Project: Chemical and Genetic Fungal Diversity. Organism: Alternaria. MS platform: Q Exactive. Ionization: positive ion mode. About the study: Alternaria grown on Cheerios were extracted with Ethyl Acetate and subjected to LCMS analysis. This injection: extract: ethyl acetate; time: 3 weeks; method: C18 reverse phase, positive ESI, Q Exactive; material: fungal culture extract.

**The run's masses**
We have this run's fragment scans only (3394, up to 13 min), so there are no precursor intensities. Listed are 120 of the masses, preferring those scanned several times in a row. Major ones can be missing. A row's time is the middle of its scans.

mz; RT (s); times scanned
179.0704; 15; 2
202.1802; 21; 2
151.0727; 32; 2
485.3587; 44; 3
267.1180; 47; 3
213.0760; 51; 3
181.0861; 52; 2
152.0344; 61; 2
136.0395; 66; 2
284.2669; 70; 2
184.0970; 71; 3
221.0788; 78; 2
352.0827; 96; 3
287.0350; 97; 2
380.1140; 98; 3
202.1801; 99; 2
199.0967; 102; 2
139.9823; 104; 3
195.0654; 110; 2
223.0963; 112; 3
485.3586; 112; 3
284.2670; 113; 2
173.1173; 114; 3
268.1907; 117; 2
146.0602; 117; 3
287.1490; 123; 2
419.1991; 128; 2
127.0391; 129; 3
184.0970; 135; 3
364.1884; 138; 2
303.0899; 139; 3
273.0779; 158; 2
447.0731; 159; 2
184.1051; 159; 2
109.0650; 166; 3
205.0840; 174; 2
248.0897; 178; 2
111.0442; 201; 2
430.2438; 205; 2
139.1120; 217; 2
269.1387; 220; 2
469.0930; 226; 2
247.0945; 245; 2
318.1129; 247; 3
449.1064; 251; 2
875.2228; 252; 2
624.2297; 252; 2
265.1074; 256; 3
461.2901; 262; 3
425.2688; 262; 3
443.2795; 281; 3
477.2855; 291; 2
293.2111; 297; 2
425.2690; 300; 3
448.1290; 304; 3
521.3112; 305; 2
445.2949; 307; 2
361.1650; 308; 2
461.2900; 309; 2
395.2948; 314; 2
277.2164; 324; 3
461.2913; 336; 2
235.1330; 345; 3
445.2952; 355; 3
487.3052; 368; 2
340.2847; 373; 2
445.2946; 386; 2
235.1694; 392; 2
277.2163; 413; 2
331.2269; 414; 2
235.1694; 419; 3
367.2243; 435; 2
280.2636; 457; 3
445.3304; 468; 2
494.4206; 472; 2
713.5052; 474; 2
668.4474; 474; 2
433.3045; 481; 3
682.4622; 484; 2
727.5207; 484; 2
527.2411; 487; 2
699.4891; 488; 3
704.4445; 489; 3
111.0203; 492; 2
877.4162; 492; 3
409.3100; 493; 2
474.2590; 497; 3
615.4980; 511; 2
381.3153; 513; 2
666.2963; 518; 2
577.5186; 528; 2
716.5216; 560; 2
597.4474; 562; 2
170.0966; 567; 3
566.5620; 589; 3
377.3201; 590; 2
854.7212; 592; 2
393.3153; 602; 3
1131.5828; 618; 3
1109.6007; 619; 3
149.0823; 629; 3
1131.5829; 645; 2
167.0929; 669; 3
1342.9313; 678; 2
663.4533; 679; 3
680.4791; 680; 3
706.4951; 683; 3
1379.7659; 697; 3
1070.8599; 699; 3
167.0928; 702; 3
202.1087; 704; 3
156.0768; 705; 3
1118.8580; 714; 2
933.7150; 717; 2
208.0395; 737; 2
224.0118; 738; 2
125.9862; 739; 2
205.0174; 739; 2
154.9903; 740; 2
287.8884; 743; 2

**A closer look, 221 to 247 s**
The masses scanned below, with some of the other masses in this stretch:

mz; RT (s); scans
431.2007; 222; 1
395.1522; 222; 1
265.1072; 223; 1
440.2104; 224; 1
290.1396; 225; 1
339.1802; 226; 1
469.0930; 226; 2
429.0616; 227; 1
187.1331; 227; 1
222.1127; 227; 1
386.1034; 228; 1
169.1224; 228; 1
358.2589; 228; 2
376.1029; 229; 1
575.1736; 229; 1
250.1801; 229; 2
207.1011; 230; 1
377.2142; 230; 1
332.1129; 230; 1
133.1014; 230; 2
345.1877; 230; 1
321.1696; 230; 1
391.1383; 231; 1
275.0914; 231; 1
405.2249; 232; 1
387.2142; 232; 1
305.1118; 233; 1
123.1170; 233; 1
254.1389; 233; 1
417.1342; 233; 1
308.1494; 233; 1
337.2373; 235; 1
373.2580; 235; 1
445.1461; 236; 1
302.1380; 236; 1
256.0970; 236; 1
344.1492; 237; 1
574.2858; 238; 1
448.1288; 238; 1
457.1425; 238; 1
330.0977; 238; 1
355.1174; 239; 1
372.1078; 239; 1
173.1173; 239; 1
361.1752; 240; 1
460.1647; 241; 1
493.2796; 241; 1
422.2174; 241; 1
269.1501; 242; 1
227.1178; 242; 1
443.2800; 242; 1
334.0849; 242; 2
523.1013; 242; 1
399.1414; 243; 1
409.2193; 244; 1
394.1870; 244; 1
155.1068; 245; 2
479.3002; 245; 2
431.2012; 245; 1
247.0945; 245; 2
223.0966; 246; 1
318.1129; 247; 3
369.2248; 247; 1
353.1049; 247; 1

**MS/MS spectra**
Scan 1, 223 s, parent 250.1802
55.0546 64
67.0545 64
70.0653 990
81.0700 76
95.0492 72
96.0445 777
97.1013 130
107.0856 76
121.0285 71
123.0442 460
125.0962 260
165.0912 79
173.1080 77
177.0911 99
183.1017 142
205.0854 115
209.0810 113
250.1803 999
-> Ion C15H24NO2+, likely [M+H]+ of C15H23NO2; structure open. Likely class: Organooxygen compounds.
Possible structures for C15H23NO2 [M+H]+ (probability): 0.51 1-(2,3-dihydro-1H-pyrrol-1-yl)-2-methyldec-8-ene-1,3-dione, CC=CCCCCC(=O)C(C)C(=O)N1C=CCC1; 0.49 other
Peaks: 55.0546 C4H7+; 67.0545 C5H7+; 70.0653 C4H8N+; 81.0700 C6H9+; 95.0492 C6H7O+; 96.0445 C5H6NO+; 97.1013 C7H13+; 107.0856 C8H11+; 121.0285 C7H5O2+; 123.0442 C7H7O2+; 125.0962 C8H13O+; 165.0912 C10H13O2+ (loss of C5H11N); 177.0911 C11H13O2+ (loss of C4H11N); 250.1803 C15H24NO2+ (precursor)

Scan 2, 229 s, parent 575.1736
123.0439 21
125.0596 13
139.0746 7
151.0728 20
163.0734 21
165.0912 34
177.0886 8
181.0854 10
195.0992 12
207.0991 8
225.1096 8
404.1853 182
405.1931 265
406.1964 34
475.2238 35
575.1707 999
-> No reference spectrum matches. No formula scored well. Small ions: 165.0912 C10H13O2+, 125.0596 C7H9O2+, 123.0439 C7H7O2+.

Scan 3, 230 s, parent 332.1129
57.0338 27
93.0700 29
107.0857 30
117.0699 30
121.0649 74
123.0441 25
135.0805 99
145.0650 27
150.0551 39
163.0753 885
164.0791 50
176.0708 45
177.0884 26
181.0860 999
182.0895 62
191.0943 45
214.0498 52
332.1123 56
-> Best ion formula, uncertain: C17H18NO6+.
Peaks: 121.0649 C8H9O+; 135.0805 C9H11O+; 163.0753 C10H11O2+; 176.0708 C10H10NO2+; 181.0860 C10H13O3+; 214.0498 C12H8NO3+; 332.1123 C17H18NO6+ (precursor)

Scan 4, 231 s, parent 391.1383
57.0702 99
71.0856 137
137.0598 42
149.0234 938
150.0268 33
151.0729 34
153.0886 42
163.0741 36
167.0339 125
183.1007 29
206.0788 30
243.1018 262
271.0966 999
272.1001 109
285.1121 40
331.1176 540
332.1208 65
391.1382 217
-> Best ion formula, uncertain: C20H23O8+. A better scan would help confirm this.
Peaks: 57.0702 C4H9+; 71.0856 C5H11+; 137.0598 C8H9O2+; 149.0234 C8H5O3+; 167.0339 C8H7O4+; 243.1018 C15H15O3+; 271.0966 C16H15O4+; 331.1176 C18H19O6+ (loss of C2H4O2); 391.1382 C20H23O8+ (precursor)

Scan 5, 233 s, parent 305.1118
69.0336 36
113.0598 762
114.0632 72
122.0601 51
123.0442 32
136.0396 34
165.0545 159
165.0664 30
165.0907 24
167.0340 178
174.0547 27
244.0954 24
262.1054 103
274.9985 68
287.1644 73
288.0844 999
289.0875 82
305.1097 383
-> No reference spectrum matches. Ranked ion formulas (unconfirmed): C13H18N2NaO5+ 0.18; C13H16F3N2O3+ 0.10. Neutral losses: NH3 to 288.0844, HNCO to 262.1054. Small ions: 122.0601 C7H8NO+, 113.0598 C6H9O2+.

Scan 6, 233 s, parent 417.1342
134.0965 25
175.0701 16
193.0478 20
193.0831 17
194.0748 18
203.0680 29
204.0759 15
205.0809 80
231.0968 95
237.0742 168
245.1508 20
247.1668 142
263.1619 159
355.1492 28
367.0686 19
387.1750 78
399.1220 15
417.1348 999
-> Best ion formula, uncertain: C20H26NaO6S+. This ion alone may not settle the call.

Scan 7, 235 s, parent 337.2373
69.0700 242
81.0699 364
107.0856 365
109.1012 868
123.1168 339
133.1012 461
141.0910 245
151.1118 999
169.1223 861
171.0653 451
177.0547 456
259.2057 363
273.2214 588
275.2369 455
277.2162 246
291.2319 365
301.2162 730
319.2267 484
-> The ion is C20H33O4+.
Peaks: 69.0700 C5H9+; 81.0699 C6H9+; 107.0856 C8H11+; 109.1012 C8H13+; 123.1168 C9H15+; 133.1012 C10H13+; 141.0910 C8H13O2+; 151.1118 C10H15O+; 169.1223 C10H17O2+; 171.0653 C8H11O4+; 177.0547 C10H9O3+; 259.2057 C18H27O+ (loss of C2H6O3); 273.2214 C19H29O+ (loss of CH2O2 + H2O); 275.2369 C19H31O+ (loss of CH2O3); 277.2162 C18H29O2+ (loss of C2H4O2); 291.2319 C19H31O2+ (loss of CH2O2); 301.2162 C20H29O2+ (loss of 2 H2O); 319.2267 C20H31O3+ (loss of H2O)

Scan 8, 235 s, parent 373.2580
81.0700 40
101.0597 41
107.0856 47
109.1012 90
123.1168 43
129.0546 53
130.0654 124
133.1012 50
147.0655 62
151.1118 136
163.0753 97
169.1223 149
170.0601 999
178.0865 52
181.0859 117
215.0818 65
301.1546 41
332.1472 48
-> Best ion formula, uncertain: C20H37O6+. Much of the strong signal is not assigned to this ion.

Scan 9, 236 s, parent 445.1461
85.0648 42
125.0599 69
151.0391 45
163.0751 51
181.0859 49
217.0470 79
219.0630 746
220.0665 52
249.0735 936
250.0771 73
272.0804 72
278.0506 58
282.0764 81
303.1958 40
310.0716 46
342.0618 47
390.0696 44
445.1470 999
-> Ion C21H26NaO9+, likely [M+Na]+ of C21H26O9; structure open.
Peaks: 85.0648 C5H9O+; 125.0599 C7H9O2+; 151.0391 C8H7O3+; 163.0751 C10H11O2+; 181.0859 C10H13O3+; 217.0470 C10H10NaO4+; 219.0630 C10H12NaO4+; 249.0735 C11H14NaO5+; 445.1470 C21H26NaO9+ (precursor)

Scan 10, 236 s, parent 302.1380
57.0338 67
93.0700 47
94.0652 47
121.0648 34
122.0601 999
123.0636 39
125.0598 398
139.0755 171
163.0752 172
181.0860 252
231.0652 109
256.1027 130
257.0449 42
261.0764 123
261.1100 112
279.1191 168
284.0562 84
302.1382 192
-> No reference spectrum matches. Ranked ion formulas (unconfirmed): C17H20NO4+ 0.15. Small ions: 139.0755 C8H11O2+, 125.0598 C7H9O2+, 122.0601 C7H8NO+, 57.0338 C3H5O+.

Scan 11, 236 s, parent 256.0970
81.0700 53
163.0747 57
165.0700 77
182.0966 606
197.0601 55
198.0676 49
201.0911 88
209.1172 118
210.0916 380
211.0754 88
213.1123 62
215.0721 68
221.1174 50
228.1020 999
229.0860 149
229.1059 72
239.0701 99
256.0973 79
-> The ion is C15H14NO3+.
Peaks: 81.0700 C6H9+; 163.0747 C10H11O2+ (loss of C5H3NO); 165.0700 C13H9+ (loss of C2H5NO3); 182.0966 C13H12N+ (loss of C2H2O3); 197.0601 C13H9O2+ (loss of C2H5NO); 201.0911 C13H13O2+ (loss of C2HNO); 210.0916 C14H12NO+ (loss of CH2O2); 211.0754 C14H11O2+ (loss of CH3NO); 228.1020 C14H14NO2+ (loss of CO); 229.0860 C14H13O3+ (loss of HCN); 239.0701 C15H11O3+ (loss of NH3); 256.0973 C15H14NO3+ (precursor)

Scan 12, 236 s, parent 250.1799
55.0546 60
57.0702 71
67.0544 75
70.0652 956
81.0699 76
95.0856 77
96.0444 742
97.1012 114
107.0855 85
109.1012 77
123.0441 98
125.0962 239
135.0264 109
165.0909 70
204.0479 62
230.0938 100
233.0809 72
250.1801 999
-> Ion C15H24NO2+, likely [M+H]+ of C15H23NO2; structure open. Likely class: Organooxygen compounds.
Possible structures for C15H23NO2 [M+H]+ (probability): 0.51 1-(2,3-dihydro-1H-pyrrol-1-yl)-2-methyldec-8-ene-1,3-dione, CC=CCCCCC(=O)C(C)C(=O)N1C=CCC1; 0.49 other
Peaks: 55.0546 C4H7+; 57.0702 C4H9+; 67.0544 C5H7+; 70.0652 C4H8N+; 81.0699 C6H9+; 95.0856 C7H11+; 96.0444 C5H6NO+; 97.1012 C7H13+; 107.0855 C8H11+; 109.1012 C8H13+; 123.0441 C7H7O2+; 125.0962 C8H13O+; 165.0909 C10H13O2+ (loss of C5H11N); 250.1801 C15H24NO2+ (precursor)

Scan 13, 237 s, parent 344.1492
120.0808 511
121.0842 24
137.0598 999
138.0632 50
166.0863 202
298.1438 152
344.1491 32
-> The ion is C19H22NO5+. Likely class: Carboxylic acids and derivatives.
Peaks: 120.0808 C8H10N+; 137.0598 C8H9O2+; 166.0863 C9H12NO2+; 298.1438 C18H20NO3+ (loss of CH2O2); 344.1491 C19H22NO5+ (precursor)

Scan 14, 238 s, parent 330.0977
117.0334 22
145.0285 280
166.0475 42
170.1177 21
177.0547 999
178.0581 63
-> The ion is C17H16NO6+. Likely class: Cinnamic acids and derivatives.
Peaks: 145.0285 C9H5O2+; 177.0547 C10H9O3+

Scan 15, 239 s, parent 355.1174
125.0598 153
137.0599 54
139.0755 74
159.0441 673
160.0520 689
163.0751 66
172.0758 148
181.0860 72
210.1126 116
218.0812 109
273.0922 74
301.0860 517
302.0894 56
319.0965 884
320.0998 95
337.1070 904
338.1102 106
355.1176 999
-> The ion is C20H19O6+.
Peaks: 125.0598 C7H9O2+; 137.0599 C8H9O2+; 139.0755 C8H11O2+; 159.0441 C10H7O2+; 160.0520 C10H8O2+•; 163.0751 C10H11O2+; 181.0860 C10H13O3+; 301.0860 C20H13O3+ (loss of 3 H2O); 319.0965 C20H15O4+ (loss of 2 H2O); 337.1070 C20H17O5+ (loss of H2O); 355.1176 C20H19O6+ (precursor)

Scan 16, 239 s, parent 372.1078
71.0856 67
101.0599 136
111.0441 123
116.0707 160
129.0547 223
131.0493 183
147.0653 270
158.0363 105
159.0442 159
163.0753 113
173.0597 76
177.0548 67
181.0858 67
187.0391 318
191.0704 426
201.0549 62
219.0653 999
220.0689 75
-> The ion is C19H18NO7+. Likely class: Benzene and substituted derivatives.
Peaks: 71.0856 C5H11+; 101.0599 C5H9O2+; 111.0441 C6H7O2+; 116.0707 C5H10NO2+; 129.0547 C6H9O3+; 131.0493 C9H7O+; 147.0653 C6H11O4+; 158.0363 C10H6O2+•; 159.0442 C10H7O2+; 163.0753 C10H11O2+; 173.0597 C11H9O2+; 177.0548 C10H9O3+; 181.0858 C10H13O3+; 187.0391 C11H7O3+; 191.0704 C11H11O3+; 201.0549 C12H9O3+; 219.0653 C12H11O4+

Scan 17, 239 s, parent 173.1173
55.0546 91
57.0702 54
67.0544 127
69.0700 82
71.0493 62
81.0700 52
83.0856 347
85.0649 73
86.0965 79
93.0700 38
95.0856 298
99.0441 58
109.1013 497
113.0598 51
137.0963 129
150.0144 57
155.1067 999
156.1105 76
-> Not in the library, but it fragments like gamma-Decalactone (CCCCCCC1CCC(=O)O1) offset by +1.9793 = +O -CH2. 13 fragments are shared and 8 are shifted. That gives C9H16O3 ([M+H]+). The link is tentative.
Peaks: 55.0546 C4H7+; 57.0702 C4H9+; 67.0544 C5H7+; 69.0700 C5H9+; 71.0493 C4H7O+; 81.0700 C6H9+ (loss of C3H8O3); 83.0856 C6H11+ (loss of C3H6O3); 85.0649 C5H9O+ (loss of C4H8O2); 93.0700 C7H9+; 95.0856 C7H11+ (loss of C2H6O3); 99.0441 C5H7O2+ (loss of C4H10O); 109.1013 C8H13+ (loss of CH2O2 + H2O); 113.0598 C6H9O2+ (loss of C3H8O); 137.0963 C9H13O+ (loss of 2 H2O); 155.1067 C9H15O2+ (loss of H2O)

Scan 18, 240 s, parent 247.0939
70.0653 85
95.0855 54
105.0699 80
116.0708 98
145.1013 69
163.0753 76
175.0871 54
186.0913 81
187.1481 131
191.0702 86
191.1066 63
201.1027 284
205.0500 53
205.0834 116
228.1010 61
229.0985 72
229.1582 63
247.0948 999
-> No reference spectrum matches. No formula scored well. Neutral losses: C2H2O to 205.0834. Small ions: 145.1013 C11H13+, 116.0708 C5H10NO2+, 105.0699 C8H9+, 95.0855 C7H11+, 70.0653 C4H8N+.

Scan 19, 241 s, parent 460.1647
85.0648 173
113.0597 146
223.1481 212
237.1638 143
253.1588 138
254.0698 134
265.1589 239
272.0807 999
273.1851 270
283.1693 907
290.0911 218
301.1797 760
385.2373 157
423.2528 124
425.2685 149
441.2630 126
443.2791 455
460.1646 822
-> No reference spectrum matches. Ranked ion formulas (unconfirmed): C20H32NO7P2+ 0.10. Small ions: 113.0597 C6H9O2+, 85.0648 C5H9O+.

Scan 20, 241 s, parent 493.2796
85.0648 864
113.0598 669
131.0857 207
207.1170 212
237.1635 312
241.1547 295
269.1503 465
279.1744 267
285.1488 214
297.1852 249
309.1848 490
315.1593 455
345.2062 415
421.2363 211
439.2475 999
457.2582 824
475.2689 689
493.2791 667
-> Ion C27H41O8+, likely [M+H]+ of C27H40O8; structure open. Likely class: Steroids and steroid derivatives.
Peaks: 85.0648 C5H9O+; 113.0598 C6H9O2+; 131.0857 C10H11+; 207.1170 C16H15+; 237.1635 C18H21+; 285.1488 C18H21O3+; 297.1852 C20H25O2+; 315.1593 C19H23O4+; 345.2062 C21H29O4+; 421.2363 C27H33O4+; 439.2475 C27H35O5+ (loss of 3 H2O); 457.2582 C27H37O6+ (loss of 2 H2O); 475.2689 C27H39O7+ (loss of H2O); 493.2791 C27H41O8+ (precursor)

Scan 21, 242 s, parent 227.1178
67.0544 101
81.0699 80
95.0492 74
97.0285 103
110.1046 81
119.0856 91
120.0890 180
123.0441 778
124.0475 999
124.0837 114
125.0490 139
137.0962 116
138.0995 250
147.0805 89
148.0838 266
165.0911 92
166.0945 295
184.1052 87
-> Best ion formula, uncertain: C14H15N2O+. This ion alone may not settle the call. Much of the strong signal is not assigned to this ion.

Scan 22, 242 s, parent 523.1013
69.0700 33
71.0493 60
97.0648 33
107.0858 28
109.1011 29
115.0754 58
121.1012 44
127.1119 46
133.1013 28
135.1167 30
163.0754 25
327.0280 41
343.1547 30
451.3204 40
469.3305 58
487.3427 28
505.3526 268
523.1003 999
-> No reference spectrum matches. No formula scored well. Small ions: 135.1167 C10H15+, 133.1013 C10H13+, 127.1119 C8H15O+, 121.1012 C9H13+, 115.0754 C6H11O2+, 109.1011 C8H13+, 107.0858 C8H11+, 97.0648 C6H9O+, 71.0493 C4H7O+, 69.0700 C5H9+.

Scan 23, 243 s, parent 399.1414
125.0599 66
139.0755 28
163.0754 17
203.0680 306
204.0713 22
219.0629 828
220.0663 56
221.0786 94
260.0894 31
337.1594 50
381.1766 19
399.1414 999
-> Ion C20H24NaO7+, likely [M+Na]+ of C20H24O7; structure open.
Peaks: 125.0599 C7H9O2+; 203.0680 C10H12NaO3+; 219.0629 C10H12NaO4+; 221.0786 C10H14NaO4+; 399.1414 C20H24NaO7+ (precursor)

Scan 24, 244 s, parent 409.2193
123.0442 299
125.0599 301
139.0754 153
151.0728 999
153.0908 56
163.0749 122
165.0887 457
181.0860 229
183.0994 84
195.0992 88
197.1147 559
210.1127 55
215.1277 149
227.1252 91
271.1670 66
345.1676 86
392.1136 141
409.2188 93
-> Best ion formula, uncertain: C20H34NaO7+. A better scan would help confirm this.
Peaks: 123.0442 C7H7O2+; 125.0599 C7H9O2+; 139.0754 C8H11O2+; 151.0728 C7H12NaO2+; 153.0908 C9H13O2+; 163.0749 C10H11O2+; 165.0887 C8H14NaO2+; 181.0860 C10H13O3+; 183.0994 C8H16NaO3+; 195.0992 C9H16NaO3+; 197.1147 C9H18NaO3+; 215.1277 C11H19O4+; 227.1252 C10H20NaO4+; 271.1670 C16H24NaO2+; 409.2188 C20H34NaO7+ (precursor)

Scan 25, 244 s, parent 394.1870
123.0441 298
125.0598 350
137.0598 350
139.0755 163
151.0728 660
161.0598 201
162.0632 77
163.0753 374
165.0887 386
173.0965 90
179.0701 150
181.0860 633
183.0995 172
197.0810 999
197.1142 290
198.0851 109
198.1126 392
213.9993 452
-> Appears at about the same time as scan 23, and together they fit one molecule, C20H24O7, as [M+Na]+ there and [M+NH4]+ here. So this ion is probably C20H28NO7+.
Peaks: 123.0441 C7H7O2+; 125.0598 C7H9O2+; 137.0598 C8H9O2+; 139.0755 C8H11O2+; 161.0598 C10H9O2+; 163.0753 C10H11O2+; 173.0965 C12H13O+; 179.0701 C10H11O3+; 181.0860 C10H13O3+; 197.0810 C10H13O4+; 198.1126 C10H16NO3+; 213.9993 C7H4NO7+

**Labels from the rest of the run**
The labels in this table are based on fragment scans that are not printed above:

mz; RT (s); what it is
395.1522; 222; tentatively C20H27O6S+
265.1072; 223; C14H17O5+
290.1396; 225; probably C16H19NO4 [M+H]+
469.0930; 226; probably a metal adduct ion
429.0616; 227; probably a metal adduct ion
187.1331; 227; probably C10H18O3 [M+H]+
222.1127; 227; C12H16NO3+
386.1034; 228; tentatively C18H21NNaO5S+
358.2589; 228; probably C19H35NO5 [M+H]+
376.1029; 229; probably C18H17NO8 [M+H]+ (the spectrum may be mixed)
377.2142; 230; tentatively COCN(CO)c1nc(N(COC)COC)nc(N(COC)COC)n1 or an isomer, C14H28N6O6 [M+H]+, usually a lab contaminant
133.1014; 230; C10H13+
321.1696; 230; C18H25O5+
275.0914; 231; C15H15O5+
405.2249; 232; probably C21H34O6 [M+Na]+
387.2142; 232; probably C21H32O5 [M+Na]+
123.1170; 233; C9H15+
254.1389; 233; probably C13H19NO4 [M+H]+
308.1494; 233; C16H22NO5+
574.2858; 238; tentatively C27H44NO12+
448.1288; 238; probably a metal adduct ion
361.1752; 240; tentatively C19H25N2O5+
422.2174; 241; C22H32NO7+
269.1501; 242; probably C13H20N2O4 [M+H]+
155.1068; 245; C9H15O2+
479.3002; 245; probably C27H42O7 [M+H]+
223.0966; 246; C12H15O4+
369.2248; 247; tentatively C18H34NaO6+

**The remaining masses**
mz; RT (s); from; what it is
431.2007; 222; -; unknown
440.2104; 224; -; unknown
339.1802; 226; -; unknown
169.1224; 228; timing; probably [M+H-H2O]+ of the molecule that gives 187.1331 (C10H18O3)
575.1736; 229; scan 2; unknown
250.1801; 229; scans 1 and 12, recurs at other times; probably C15H23NO2 [M+H]+ (perhaps background, or a peak's tail)
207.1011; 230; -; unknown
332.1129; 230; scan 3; tentatively C17H18NO6+
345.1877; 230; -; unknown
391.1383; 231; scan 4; tentatively C20H23O8+
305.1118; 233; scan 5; unknown
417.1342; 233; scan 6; tentatively C20H26NaO6S+
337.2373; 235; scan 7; C20H33O4+
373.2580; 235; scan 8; tentatively C20H37O6+ (the spectrum may be mixed)
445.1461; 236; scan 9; probably C21H26O9 [M+Na]+
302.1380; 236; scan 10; unknown
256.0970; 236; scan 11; C15H14NO3+
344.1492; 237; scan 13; C19H22NO5+
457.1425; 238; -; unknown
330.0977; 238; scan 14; C17H16NO6+
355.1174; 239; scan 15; C20H19O6+
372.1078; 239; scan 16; C19H18NO7+
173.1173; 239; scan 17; probably C9H16O3 [M+H]+
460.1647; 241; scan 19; unknown
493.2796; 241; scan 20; probably C27H40O8 [M+H]+
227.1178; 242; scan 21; tentatively C14H15N2O+ (the spectrum may be mixed)
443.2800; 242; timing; probably [M+H-2H2O]+ of the molecule that gives 479.3002 (C27H42O7)
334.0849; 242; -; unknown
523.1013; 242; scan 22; unknown
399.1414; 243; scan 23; probably C20H24O7 [M+Na]+
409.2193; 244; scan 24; tentatively C20H34NaO7+
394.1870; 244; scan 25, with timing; probably [M+NH4]+ of the molecule that gives 399.1414 (C20H24O7)
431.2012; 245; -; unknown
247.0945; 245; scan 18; unknown
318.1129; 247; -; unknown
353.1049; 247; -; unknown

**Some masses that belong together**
- At 227 s, 2 masses probably come from one molecule, C10H18O3: 187.1331 [M+H]+ and 169.1224 [M+H-H2O]+.
- At 243 s, 2 masses probably come from one molecule, C20H24O7: 399.1414 [M+Na]+ and 394.1870 [M+NH4]+.
- At 245 s, 2 masses probably come from one molecule, C27H42O7: 479.3002 [M+H]+ and 443.2800 [M+H-2H2O]+.